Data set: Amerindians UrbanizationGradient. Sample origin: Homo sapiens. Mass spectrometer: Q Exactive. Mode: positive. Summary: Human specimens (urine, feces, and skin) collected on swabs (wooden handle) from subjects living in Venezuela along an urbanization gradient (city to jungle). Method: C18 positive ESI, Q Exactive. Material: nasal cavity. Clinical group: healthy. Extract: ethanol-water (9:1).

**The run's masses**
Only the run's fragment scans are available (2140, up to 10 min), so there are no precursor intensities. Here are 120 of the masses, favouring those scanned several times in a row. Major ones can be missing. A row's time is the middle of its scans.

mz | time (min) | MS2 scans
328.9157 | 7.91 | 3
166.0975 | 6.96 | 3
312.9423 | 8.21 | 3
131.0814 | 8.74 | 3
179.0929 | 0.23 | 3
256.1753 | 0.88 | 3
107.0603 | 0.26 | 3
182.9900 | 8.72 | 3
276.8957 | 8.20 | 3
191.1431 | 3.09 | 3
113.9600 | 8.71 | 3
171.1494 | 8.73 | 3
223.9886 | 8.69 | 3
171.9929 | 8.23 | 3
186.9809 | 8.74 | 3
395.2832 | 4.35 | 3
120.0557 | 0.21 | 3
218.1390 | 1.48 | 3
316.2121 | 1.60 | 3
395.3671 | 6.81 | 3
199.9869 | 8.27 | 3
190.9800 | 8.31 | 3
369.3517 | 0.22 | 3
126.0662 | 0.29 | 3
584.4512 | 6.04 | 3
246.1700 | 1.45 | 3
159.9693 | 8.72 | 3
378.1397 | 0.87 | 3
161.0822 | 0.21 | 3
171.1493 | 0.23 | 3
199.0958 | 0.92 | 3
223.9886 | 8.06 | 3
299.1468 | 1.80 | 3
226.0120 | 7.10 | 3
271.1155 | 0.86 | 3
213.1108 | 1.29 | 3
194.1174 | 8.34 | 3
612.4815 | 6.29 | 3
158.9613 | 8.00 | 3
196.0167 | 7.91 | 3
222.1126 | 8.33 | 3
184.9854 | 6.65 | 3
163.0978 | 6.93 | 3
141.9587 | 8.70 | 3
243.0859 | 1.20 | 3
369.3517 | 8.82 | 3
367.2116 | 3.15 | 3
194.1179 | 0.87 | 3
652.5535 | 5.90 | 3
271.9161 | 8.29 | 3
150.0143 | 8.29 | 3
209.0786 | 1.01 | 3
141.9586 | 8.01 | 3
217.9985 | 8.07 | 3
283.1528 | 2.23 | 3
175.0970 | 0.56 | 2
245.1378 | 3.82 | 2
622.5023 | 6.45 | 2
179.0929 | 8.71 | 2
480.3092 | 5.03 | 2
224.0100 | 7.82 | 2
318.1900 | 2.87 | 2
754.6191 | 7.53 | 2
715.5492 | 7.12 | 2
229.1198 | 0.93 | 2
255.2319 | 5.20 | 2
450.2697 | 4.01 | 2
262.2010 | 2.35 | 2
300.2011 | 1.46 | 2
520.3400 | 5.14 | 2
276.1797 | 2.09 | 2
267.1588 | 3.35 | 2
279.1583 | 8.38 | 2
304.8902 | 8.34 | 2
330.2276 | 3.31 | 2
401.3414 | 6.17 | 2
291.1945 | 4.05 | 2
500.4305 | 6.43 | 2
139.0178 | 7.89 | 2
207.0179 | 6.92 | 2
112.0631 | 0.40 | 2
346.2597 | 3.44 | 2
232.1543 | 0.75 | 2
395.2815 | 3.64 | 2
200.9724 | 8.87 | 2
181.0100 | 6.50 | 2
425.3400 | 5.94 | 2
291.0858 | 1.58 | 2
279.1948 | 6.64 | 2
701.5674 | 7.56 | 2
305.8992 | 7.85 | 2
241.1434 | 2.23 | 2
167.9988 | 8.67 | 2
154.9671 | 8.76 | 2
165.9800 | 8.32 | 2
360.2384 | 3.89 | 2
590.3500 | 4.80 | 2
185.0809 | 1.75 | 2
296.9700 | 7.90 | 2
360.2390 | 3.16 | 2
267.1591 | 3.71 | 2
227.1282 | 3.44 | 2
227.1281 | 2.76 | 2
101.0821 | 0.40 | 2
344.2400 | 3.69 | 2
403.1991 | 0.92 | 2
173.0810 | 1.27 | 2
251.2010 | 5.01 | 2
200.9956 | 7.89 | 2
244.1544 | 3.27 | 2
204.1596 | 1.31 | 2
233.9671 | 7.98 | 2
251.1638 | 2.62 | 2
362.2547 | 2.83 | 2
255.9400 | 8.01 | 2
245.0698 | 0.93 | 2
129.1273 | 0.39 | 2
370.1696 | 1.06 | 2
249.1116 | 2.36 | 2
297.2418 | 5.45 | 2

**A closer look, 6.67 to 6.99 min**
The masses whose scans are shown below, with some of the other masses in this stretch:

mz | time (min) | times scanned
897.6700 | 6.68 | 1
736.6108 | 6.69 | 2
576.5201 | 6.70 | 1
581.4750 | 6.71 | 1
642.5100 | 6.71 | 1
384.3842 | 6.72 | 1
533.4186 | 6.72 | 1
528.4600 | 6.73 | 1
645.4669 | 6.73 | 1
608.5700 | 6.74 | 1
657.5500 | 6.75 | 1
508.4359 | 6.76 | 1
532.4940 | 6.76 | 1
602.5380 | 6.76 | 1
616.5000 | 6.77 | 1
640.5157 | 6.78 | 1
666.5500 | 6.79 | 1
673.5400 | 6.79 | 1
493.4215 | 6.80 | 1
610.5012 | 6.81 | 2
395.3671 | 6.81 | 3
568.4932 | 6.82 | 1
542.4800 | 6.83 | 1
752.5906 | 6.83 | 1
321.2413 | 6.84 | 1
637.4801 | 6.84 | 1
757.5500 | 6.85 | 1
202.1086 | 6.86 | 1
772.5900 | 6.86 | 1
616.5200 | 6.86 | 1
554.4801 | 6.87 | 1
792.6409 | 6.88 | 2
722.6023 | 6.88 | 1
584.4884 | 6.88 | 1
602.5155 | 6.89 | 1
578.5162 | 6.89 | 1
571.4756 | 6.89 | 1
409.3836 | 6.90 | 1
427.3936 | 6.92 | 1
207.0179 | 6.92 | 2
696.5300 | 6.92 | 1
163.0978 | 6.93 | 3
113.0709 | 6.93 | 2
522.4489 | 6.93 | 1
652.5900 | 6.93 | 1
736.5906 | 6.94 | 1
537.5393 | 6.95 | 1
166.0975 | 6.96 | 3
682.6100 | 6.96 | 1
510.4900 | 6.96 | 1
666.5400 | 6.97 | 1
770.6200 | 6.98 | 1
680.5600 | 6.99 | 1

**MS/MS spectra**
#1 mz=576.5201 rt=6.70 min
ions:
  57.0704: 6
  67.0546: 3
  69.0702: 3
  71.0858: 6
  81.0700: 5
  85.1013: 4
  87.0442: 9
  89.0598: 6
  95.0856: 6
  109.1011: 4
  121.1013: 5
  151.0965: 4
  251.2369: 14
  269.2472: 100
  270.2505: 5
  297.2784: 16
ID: Tentative composition C33H70NO6+. This ion alone may not settle the call.
Fragment ions: m/z 297.2784 C19H37O2+ | m/z 269.2472 C17H33O2+ | m/z 251.2369 C17H31O+ | m/z 95.0856 C7H11+ | m/z 87.0442 C4H7O2+ | m/z 81.0700 C6H9+ | m/z 71.0858 C5H11+ | m/z 57.0704 C4H9+

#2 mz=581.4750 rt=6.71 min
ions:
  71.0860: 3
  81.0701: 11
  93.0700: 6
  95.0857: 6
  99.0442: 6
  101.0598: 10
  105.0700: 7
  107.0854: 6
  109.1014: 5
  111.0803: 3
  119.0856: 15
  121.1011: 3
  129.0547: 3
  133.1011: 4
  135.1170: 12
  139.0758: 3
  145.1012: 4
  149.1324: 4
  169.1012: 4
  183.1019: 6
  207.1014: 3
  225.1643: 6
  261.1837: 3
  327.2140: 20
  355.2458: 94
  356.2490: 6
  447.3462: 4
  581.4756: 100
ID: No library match. Formula candidates: C33H66NaO6+ 0.11. Low-mass fragments fit 135.1170 C10H15+, 119.0856 C9H11+, 107.0854 C8H11+, 105.0700 C8H9+, 101.0598 C5H9O2+, 99.0442 C5H7O2+, 95.0857 C7H11+, 93.0700 C7H9+, 81.0701 C6H9+.

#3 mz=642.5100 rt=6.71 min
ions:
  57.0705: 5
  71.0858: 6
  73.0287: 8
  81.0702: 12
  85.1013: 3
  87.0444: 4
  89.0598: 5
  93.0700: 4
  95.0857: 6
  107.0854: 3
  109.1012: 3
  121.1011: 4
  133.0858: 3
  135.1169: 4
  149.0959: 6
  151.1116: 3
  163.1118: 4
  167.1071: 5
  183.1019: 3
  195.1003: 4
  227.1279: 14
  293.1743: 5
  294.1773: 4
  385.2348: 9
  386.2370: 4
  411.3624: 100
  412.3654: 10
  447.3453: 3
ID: Tentative composition C36H69N2O7+. What was isolated is the M+1 isotope of that ion.

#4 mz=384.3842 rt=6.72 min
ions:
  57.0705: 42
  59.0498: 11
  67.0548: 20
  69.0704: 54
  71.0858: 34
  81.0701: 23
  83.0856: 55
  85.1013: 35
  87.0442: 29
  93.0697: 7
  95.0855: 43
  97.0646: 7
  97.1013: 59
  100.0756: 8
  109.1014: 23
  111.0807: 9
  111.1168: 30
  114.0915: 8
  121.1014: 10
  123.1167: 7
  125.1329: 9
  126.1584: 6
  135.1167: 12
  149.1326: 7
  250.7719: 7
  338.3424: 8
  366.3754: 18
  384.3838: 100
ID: Ion C24H50NO2+, likely [M+H]+ of C24H49NO2; structure open. Likely class: Fatty Acyls.
Fragment ions: m/z 384.3838 C24H50NO2+ precursor | m/z 338.3424 C22H44NO+ | m/z 149.1326 C11H17+ | m/z 135.1167 C10H15+ | m/z 125.1329 C9H17+ | m/z 123.1167 C9H15+ | m/z 114.0915 C6H12NO+ | m/z 111.1168 C8H15+ | m/z 111.0807 C7H11O+ | m/z 109.1014 C8H13+ | m/z 100.0756 C5H10NO+ | m/z 97.1013 C7H13+ | m/z 97.0646 C6H9O+ | m/z 95.0855 C7H11+ | m/z 93.0697 C7H9+ | m/z 87.0442 C4H7O2+ | m/z 85.1013 C6H13+ | m/z 83.0856 C6H11+ | m/z 81.0701 C6H9+ | m/z 71.0858 C5H11+ | m/z 69.0704 C5H9+ | m/z 67.0548 C5H7+ | m/z 59.0498 C3H7O+ | m/z 57.0705 C4H9+

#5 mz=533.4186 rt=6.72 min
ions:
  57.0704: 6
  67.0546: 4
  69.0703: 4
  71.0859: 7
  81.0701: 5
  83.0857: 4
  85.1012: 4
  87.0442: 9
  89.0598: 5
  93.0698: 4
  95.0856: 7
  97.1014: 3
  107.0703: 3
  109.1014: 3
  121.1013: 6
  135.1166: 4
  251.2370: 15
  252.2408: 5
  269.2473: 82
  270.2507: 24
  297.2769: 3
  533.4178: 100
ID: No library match. Formula candidates: C33H57O5+ 0.38. Low-mass fragments fit 95.0856 C7H11+, 89.0598 C4H9O2+, 87.0442 C4H7O2+, 81.0701 C6H9+, 71.0859 C5H11+, 57.0704 C4H9+.

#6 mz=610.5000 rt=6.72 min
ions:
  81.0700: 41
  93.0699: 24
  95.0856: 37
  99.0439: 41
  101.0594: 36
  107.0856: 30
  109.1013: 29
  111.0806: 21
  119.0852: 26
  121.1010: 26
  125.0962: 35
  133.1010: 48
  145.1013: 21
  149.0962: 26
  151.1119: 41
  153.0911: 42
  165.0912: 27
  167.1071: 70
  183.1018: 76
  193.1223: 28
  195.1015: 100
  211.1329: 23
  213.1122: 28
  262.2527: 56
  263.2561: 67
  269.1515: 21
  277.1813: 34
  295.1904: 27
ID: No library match. No formula scored well. Low-mass fragments fit 151.1119 C10H15O+, 149.0962 C10H13O+, 145.1013 C11H13+, 119.0852 C9H11+, 111.0806 C7H11O+, 109.1013 C8H13+, 107.0856 C8H11+, 95.0856 C7H11+, 93.0699 C7H9+, 81.0700 C6H9+.

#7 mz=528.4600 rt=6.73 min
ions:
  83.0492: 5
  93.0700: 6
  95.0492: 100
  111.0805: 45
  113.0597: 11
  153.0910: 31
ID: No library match. Formula candidates: C31H62NO5+ 0.53. Under C31H62NO5+: assigned product ions: 153.0910 C9H13O2+, 113.0597 C6H9O2+, 111.0805 C7H11O+, 95.0492 C6H7O+, 93.0700 C7H9+, 83.0492 C5H7O+.

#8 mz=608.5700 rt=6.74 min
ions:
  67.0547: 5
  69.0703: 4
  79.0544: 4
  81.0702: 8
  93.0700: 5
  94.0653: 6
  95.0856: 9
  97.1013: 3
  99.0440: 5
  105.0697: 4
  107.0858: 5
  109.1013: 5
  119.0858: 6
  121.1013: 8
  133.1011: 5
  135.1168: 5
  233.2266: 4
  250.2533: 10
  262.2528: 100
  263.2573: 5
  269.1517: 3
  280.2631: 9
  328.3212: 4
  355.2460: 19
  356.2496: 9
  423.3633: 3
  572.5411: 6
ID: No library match. No formula scored well. Low-mass fragments fit 119.0858 C9H11+, 107.0858 C8H11+, 95.0856 C7H11+, 94.0653 C6H8N+, 81.0702 C6H9+, 67.0547 C5H7+.

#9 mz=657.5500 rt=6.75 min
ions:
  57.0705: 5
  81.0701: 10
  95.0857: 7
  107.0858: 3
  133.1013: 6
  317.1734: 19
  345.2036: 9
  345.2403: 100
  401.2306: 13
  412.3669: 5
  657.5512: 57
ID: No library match. No formula scored well. Low-mass fragments fit 95.0857 C7H11+, 81.0701 C6H9+, 57.0705 C4H9+.

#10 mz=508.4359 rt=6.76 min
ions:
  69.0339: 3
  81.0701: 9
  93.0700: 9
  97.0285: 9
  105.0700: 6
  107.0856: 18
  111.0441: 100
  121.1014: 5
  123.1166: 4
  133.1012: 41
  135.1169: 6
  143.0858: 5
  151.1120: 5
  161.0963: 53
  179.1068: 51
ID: Tentative composition C31H58NO4+.
Fragment ions: m/z 179.1068 C11H15O2+ | m/z 161.0963 C11H13O+ | m/z 151.1120 C10H15O+ | m/z 143.0858 C11H11+ | m/z 135.1169 C10H15+ | m/z 111.0441 C6H7O2+ | m/z 107.0856 C8H11+ | m/z 105.0700 C8H9+ | m/z 97.0285 C5H5O2+ | m/z 93.0700 C7H9+ | m/z 81.0701 C6H9+

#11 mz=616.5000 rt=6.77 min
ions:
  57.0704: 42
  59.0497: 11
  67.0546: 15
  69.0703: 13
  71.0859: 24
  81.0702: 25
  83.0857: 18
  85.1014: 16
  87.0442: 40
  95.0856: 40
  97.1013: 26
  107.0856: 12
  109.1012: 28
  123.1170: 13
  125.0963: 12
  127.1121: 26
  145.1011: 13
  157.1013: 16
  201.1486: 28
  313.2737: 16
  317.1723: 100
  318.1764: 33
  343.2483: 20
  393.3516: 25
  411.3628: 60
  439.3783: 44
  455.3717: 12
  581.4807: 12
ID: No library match. No formula scored well. Low-mass fragments fit 157.1013 C12H13+, 145.1011 C11H13+, 127.1121 C8H15O+, 123.1170 C9H15+, 109.1012 C8H13+, 107.0856 C8H11+, 97.1013 C7H13+, 95.0856 C7H11+, 87.0442 C4H7O2+, 85.1014 C6H13+, 83.0857 C6H11+, 81.0702 C6H9+, 71.0859 C5H11+, 69.0703 C5H9+, 67.0546 C5H7+, 59.0497 C3H7O+, 57.0704 C4H9+.

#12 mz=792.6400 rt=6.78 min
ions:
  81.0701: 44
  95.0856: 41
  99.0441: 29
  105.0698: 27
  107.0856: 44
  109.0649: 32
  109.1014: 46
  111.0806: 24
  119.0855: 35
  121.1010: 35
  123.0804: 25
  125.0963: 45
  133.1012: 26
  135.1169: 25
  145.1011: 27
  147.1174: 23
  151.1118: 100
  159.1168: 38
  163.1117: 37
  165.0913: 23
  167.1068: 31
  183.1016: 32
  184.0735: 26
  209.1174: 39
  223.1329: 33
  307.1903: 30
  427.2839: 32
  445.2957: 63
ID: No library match. No formula scored well. Low-mass fragments fit 159.1168 C12H15+, 151.1118 C10H15O+, 147.1174 C11H15+, 145.1011 C11H13+, 135.1169 C10H15+, 119.0855 C9H11+, 111.0806 C7H11O+, 109.1014 C8H13+, 109.0649 C7H9O+, 107.0856 C8H11+, 105.0698 C8H9+, 99.0441 C5H7O2+, 95.0856 C7H11+, 81.0701 C6H9+.

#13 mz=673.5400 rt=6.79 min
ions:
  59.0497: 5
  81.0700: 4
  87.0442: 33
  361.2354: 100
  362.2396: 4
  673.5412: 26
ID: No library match. No formula scored well. Low-mass fragments fit 87.0442 C4H7O2+, 59.0497 C3H7O+.

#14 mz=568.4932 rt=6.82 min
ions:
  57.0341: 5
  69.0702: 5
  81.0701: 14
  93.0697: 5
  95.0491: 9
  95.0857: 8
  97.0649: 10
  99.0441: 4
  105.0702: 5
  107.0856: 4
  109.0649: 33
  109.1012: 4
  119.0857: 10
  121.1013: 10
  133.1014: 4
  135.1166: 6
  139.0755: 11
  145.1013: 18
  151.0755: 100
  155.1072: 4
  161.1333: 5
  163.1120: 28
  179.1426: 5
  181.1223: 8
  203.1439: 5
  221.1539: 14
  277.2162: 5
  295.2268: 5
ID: Best formula C34H62O5 as [M+NH4]+; not identified further.
Fragment ions: m/z 295.2268 C18H31O3+ | m/z 277.2162 C18H29O2+ | m/z 221.1539 C14H21O2+ | m/z 203.1439 C14H19O+ | m/z 181.1223 C11H17O2+ | m/z 179.1426 C12H19O+ | m/z 163.1120 C11H15O+ | m/z 161.1333 C12H17+ | m/z 155.1072 C9H15O2+ | m/z 151.0755 C9H11O2+ | m/z 145.1013 C11H13+ | m/z 139.0755 C8H11O2+ | m/z 135.1166 C10H15+ | m/z 119.0857 C9H11+ | m/z 109.1012 C8H13+ | m/z 109.0649 C7H9O+ | m/z 107.0856 C8H11+ | m/z 105.0702 C8H9+ | m/z 97.0649 C6H9O+ | m/z 95.0857 C7H11+ | m/z 95.0491 C6H7O+ | m/z 93.0697 C7H9+ | m/z 81.0701 C6H9+ | m/z 69.0702 C5H9+ | m/z 57.0341 C3H5O+

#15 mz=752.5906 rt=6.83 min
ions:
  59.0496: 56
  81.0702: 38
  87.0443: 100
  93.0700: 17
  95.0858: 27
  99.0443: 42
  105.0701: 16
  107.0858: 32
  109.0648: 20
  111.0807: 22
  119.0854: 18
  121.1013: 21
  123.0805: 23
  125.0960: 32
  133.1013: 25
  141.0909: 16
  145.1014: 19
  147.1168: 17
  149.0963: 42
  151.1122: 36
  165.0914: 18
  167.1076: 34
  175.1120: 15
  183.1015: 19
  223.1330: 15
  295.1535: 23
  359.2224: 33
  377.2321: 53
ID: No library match. No formula scored well. Low-mass fragments fit 167.1076 C10H15O2+, 151.1122 C10H15O+, 149.0963 C10H13O+, 147.1168 C11H15+, 145.1014 C11H13+, 119.0854 C9H11+, 111.0807 C7H11O+, 109.0648 C7H9O+, 107.0858 C8H11+, 105.0701 C8H9+, 99.0443 C5H7O2+, 95.0858 C7H11+, 93.0700 C7H9+, 87.0443 C4H7O2+, 81.0702 C6H9+, 59.0496 C3H7O+.

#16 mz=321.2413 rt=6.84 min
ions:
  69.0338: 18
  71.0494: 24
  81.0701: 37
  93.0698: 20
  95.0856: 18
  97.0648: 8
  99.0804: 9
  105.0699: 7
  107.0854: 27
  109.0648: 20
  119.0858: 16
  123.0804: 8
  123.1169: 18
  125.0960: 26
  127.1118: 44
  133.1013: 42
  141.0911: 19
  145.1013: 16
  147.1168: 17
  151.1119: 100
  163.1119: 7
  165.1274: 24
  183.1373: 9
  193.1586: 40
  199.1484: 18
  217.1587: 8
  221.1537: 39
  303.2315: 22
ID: Composition C20H33O3+; not identified further.
Fragment ions: m/z 303.2315 C20H31O2+ | m/z 221.1537 C14H21O2+ | m/z 217.1587 C15H21O+ | m/z 193.1586 C13H21O+ | m/z 183.1373 C11H19O2+ | m/z 165.1274 C11H17O+ | m/z 163.1119 C11H15O+ | m/z 151.1119 C10H15O+ | m/z 147.1168 C11H15+ | m/z 145.1013 C11H13+ | m/z 141.0911 C8H13O2+ | m/z 127.1118 C8H15O+ | m/z 123.1169 C9H15+ | m/z 119.0858 C9H11+ | m/z 109.0648 C7H9O+ | m/z 107.0854 C8H11+ | m/z 105.0699 C8H9+ | m/z 99.0804 C6H11O+ | m/z 97.0648 C6H9O+ | m/z 95.0856 C7H11+ | m/z 93.0698 C7H9+ | m/z 81.0701 C6H9+ | m/z 71.0494 C4H7O+ | m/z 69.0338 C4H5O+

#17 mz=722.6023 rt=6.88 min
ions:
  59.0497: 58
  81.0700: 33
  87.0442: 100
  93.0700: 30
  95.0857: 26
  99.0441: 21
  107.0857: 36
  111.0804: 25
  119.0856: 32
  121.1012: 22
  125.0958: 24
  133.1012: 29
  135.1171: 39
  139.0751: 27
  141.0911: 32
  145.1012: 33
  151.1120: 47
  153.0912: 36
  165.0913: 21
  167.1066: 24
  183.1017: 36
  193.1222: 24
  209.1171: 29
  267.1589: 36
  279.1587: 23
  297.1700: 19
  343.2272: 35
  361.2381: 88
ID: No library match. No formula scored well. Low-mass fragments fit 151.1120 C10H15O+, 145.1012 C11H13+, 141.0911 C8H13O2+, 135.1171 C10H15+, 119.0856 C9H11+, 111.0804 C7H11O+, 107.0857 C8H11+, 99.0441 C5H7O2+, 95.0857 C7H11+, 93.0700 C7H9+, 87.0442 C4H7O2+, 81.0700 C6H9+, 59.0497 C3H7O+.

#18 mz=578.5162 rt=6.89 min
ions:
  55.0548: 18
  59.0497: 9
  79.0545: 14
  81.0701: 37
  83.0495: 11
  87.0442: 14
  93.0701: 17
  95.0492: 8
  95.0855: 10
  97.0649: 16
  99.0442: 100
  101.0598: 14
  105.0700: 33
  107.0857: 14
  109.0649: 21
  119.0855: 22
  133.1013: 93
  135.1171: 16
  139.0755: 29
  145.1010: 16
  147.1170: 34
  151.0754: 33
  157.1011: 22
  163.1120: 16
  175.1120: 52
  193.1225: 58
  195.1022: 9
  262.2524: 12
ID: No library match. Formula candidates: C36H68NO4+ 0.52. The first would be C36H64O4 as [M+NH4]+. Under C36H68NO4+: assigned product ions: 262.2524 C18H32N+, 195.1022 C11H15O3+, 193.1225 C12H17O2+, 175.1120 C12H15O+, 163.1120 C11H15O+, 157.1011 C12H13+, 151.0754 C9H11O2+, 147.1170 C11H15+, 145.1010 C11H13+, 139.0755 C8H11O2+, 135.1171 C10H15+, 119.0855 C9H11+, 109.0649 C7H9O+, 107.0857 C8H11+, 105.0700 C8H9+, 101.0598 C5H9O2+, 99.0442 C5H7O2+, 97.0649 C6H9O+, 95.0855 C7H11+, 95.0492 C6H7O+, 93.0701 C7H9+, 87.0442 C4H7O2+, 83.0495 C5H7O+, 81.0701 C6H9+, 79.0545 C6H7+, 59.0497 C3H7O+, 55.0548 C4H7+.

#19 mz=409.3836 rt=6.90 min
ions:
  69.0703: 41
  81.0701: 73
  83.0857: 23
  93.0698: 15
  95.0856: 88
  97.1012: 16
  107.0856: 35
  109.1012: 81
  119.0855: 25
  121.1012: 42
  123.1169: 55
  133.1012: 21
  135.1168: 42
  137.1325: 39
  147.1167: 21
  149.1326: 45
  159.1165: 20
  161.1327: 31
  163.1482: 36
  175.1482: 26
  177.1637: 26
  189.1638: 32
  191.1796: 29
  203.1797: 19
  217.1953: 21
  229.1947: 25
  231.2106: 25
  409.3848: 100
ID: Composition C30H49+; not identified further.
Fragment ions: m/z 409.3848 C30H49+ precursor | m/z 231.2106 C17H27+ | m/z 229.1947 C17H25+ | m/z 217.1953 C16H25+ | m/z 203.1797 C15H23+ | m/z 191.1796 C14H23+ | m/z 189.1638 C14H21+ | m/z 177.1637 C13H21+ | m/z 175.1482 C13H19+ | m/z 163.1482 C12H19+ | m/z 161.1327 C12H17+ | m/z 159.1165 C12H15+ | m/z 149.1326 C11H17+ | m/z 147.1167 C11H15+ | m/z 137.1325 C10H17+ | m/z 135.1168 C10H15+ | m/z 123.1169 C9H15+ | m/z 119.0855 C9H11+ | m/z 109.1012 C8H13+ | m/z 107.0856 C8H11+ | m/z 97.1012 C7H13+ | m/z 95.0856 C7H11+ | m/z 93.0698 C7H9+ | m/z 83.0857 C6H11+ | m/z 81.0701 C6H9+ | m/z 69.0703 C5H9+

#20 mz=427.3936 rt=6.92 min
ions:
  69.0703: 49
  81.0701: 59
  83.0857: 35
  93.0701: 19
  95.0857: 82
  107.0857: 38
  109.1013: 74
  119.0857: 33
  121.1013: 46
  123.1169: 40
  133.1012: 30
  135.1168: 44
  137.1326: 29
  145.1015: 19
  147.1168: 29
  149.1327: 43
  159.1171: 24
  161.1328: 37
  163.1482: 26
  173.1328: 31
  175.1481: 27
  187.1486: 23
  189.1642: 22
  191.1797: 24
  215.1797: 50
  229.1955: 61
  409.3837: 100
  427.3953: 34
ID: Ion C30H51O+, likely [M+H]+ of C30H50O; structure open.
Possible structures for C30H50O [M+H]+ (probability): 0.14 Citrostadienol, CC=C(CCC(C)C1CCC2C3=CCC4C(C)C(O)CCC4(C)C3CCC21C)C(C)C | 0.07 obtusifoliol, C=C(CCC(C)C1CCC2(C)C3=C(CCC12C)C1(C)CCC(O)C(C)C1CC3)C(C)C | 0.79 other
Fragment ions: m/z 427.3953 C30H51O+ precursor | m/z 409.3837 C30H49+ | m/z 229.1955 C17H25+ | m/z 215.1797 C16H23+ | m/z 191.1797 C14H23+ | m/z 189.1642 C14H21+ | m/z 187.1486 C14H19+ | m/z 175.1481 C13H19+ | m/z 173.1328 C13H17+ | m/z 163.1482 C12H19+ | m/z 161.1328 C12H17+ | m/z 159.1171 C12H15+ | m/z 149.1327 C11H17+ | m/z 147.1168 C11H15+ | m/z 145.1015 C11H13+ | m/z 137.1326 C10H17+ | m/z 135.1168 C10H15+ | m/z 123.1169 C9H15+ | m/z 119.0857 C9H11+ | m/z 109.1013 C8H13+ | m/z 107.0857 C8H11+ | m/z 95.0857 C7H11+ | m/z 93.0701 C7H9+ | m/z 83.0857 C6H11+ | m/z 81.0701 C6H9+ | m/z 69.0703 C5H9+

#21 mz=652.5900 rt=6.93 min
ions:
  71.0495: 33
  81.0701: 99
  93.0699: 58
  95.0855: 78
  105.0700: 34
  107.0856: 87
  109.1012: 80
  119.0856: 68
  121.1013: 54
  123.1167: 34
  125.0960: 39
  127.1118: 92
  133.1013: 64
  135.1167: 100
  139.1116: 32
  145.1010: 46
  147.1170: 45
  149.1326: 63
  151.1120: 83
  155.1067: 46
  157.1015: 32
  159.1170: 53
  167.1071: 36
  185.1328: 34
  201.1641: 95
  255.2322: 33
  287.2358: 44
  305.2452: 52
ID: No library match. Formula candidates: C40H78NO5+ 0.24. Low-mass fragments fit 159.1170 C12H15+, 157.1015 C12H13+, 155.1067 C9H15O2+, 151.1120 C10H15O+, 149.1326 C11H17+, 147.1170 C11H15+, 145.1010 C11H13+, 135.1167 C10H15+, 127.1118 C8H15O+, 123.1167 C9H15+, 119.0856 C9H11+, 109.1012 C8H13+, 107.0856 C8H11+, 105.0700 C8H9+, 95.0855 C7H11+, 93.0699 C7H9+, 81.0701 C6H9+, 71.0495 C4H7O+.

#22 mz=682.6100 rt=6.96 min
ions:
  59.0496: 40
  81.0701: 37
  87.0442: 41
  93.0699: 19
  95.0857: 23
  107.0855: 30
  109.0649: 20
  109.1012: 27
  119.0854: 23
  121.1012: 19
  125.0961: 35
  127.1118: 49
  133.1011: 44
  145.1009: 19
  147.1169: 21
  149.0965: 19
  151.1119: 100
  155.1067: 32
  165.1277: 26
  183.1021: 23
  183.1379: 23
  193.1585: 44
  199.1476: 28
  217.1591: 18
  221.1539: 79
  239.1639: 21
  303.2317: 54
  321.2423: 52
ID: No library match. Formula candidates: C40H80N3O5+ 0.10. Low-mass fragments fit 165.1277 C11H17O+, 155.1067 C9H15O2+, 151.1119 C10H15O+, 149.0965 C10H13O+, 147.1169 C11H15+, 145.1009 C11H13+, 127.1118 C8H15O+, 119.0854 C9H11+, 109.1012 C8H13+, 109.0649 C7H9O+, 107.0855 C8H11+, 95.0857 C7H11+, 93.0699 C7H9+, 87.0442 C4H7O2+, 81.0701 C6H9+, 59.0496 C3H7O+.

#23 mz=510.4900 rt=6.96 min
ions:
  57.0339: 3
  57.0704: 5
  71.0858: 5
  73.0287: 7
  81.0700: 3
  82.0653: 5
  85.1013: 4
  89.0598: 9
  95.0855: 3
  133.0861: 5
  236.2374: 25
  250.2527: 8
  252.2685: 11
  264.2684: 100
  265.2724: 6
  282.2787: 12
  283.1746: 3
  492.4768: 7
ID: Lipid: Cer 18:1;O2/14:0 (C32H63NO3, [M+H]+).
Fragment ions: m/z 492.4768 C32H62NO2+ | m/z 282.2787 C18H36NO+ | m/z 264.2684 C18H34N+ | m/z 252.2685 C17H34N+ | m/z 250.2527 C17H32N+ | m/z 236.2374 C16H30N+ | m/z 85.1013 C6H13+ | m/z 82.0653 C5H8N+ | m/z 73.0287 C3H5O2+ | m/z 71.0858 C5H11+ | m/z 57.0704 C4H9+

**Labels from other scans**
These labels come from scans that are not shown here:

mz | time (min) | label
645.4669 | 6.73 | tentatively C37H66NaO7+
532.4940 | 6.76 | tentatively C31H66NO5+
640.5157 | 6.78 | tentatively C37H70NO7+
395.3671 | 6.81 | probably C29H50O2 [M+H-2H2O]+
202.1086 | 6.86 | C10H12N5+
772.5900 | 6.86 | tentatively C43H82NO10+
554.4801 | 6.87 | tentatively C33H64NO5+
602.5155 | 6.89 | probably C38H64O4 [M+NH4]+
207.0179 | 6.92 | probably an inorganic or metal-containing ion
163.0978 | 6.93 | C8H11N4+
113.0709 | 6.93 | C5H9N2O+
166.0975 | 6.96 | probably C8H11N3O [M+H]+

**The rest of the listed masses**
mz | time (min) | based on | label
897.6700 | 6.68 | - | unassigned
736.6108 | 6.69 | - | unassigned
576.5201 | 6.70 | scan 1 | tentatively C33H70NO6+
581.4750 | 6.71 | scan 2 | unassigned
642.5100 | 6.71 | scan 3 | perhaps an isotope peak of C36H69N2O7+
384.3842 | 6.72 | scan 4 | probably C24H49NO2 [M+H]+
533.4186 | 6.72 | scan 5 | unassigned
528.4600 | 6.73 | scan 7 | unassigned
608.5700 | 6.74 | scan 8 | unassigned
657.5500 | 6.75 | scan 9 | unassigned
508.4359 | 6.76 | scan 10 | tentatively C31H58NO4+
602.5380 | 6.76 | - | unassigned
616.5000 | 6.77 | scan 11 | unassigned
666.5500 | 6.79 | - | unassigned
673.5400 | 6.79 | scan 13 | unassigned
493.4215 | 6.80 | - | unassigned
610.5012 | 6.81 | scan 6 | unassigned
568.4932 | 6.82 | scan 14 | probably C34H62O5 [M+NH4]+
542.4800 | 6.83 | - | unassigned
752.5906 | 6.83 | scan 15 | unassigned
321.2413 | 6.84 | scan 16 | C20H33O3+
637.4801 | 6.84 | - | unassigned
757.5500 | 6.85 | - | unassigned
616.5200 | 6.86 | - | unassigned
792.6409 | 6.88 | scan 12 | unassigned
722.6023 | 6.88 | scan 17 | unassigned
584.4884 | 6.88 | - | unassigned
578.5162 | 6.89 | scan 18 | unassigned
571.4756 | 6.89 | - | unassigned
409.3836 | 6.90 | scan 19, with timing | probably [M+H-H2O]+ of the molecule that gives 427.3936 (C30H50O)
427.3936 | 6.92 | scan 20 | probably C30H50O [M+H]+
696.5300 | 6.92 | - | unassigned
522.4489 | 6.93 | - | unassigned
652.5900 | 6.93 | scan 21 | unassigned
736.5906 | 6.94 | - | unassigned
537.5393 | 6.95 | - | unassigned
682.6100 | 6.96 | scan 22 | unassigned
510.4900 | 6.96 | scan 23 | Cer 18:1;O2/14:0, C32H63NO3 [M+H]+
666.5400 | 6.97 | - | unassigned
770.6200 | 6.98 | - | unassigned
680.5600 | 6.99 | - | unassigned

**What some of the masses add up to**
- At 6.92 min, 2 masses probably come from one molecule, C30H50O: 427.3936 [M+H]+ and 409.3836 [M+H-H2O]+.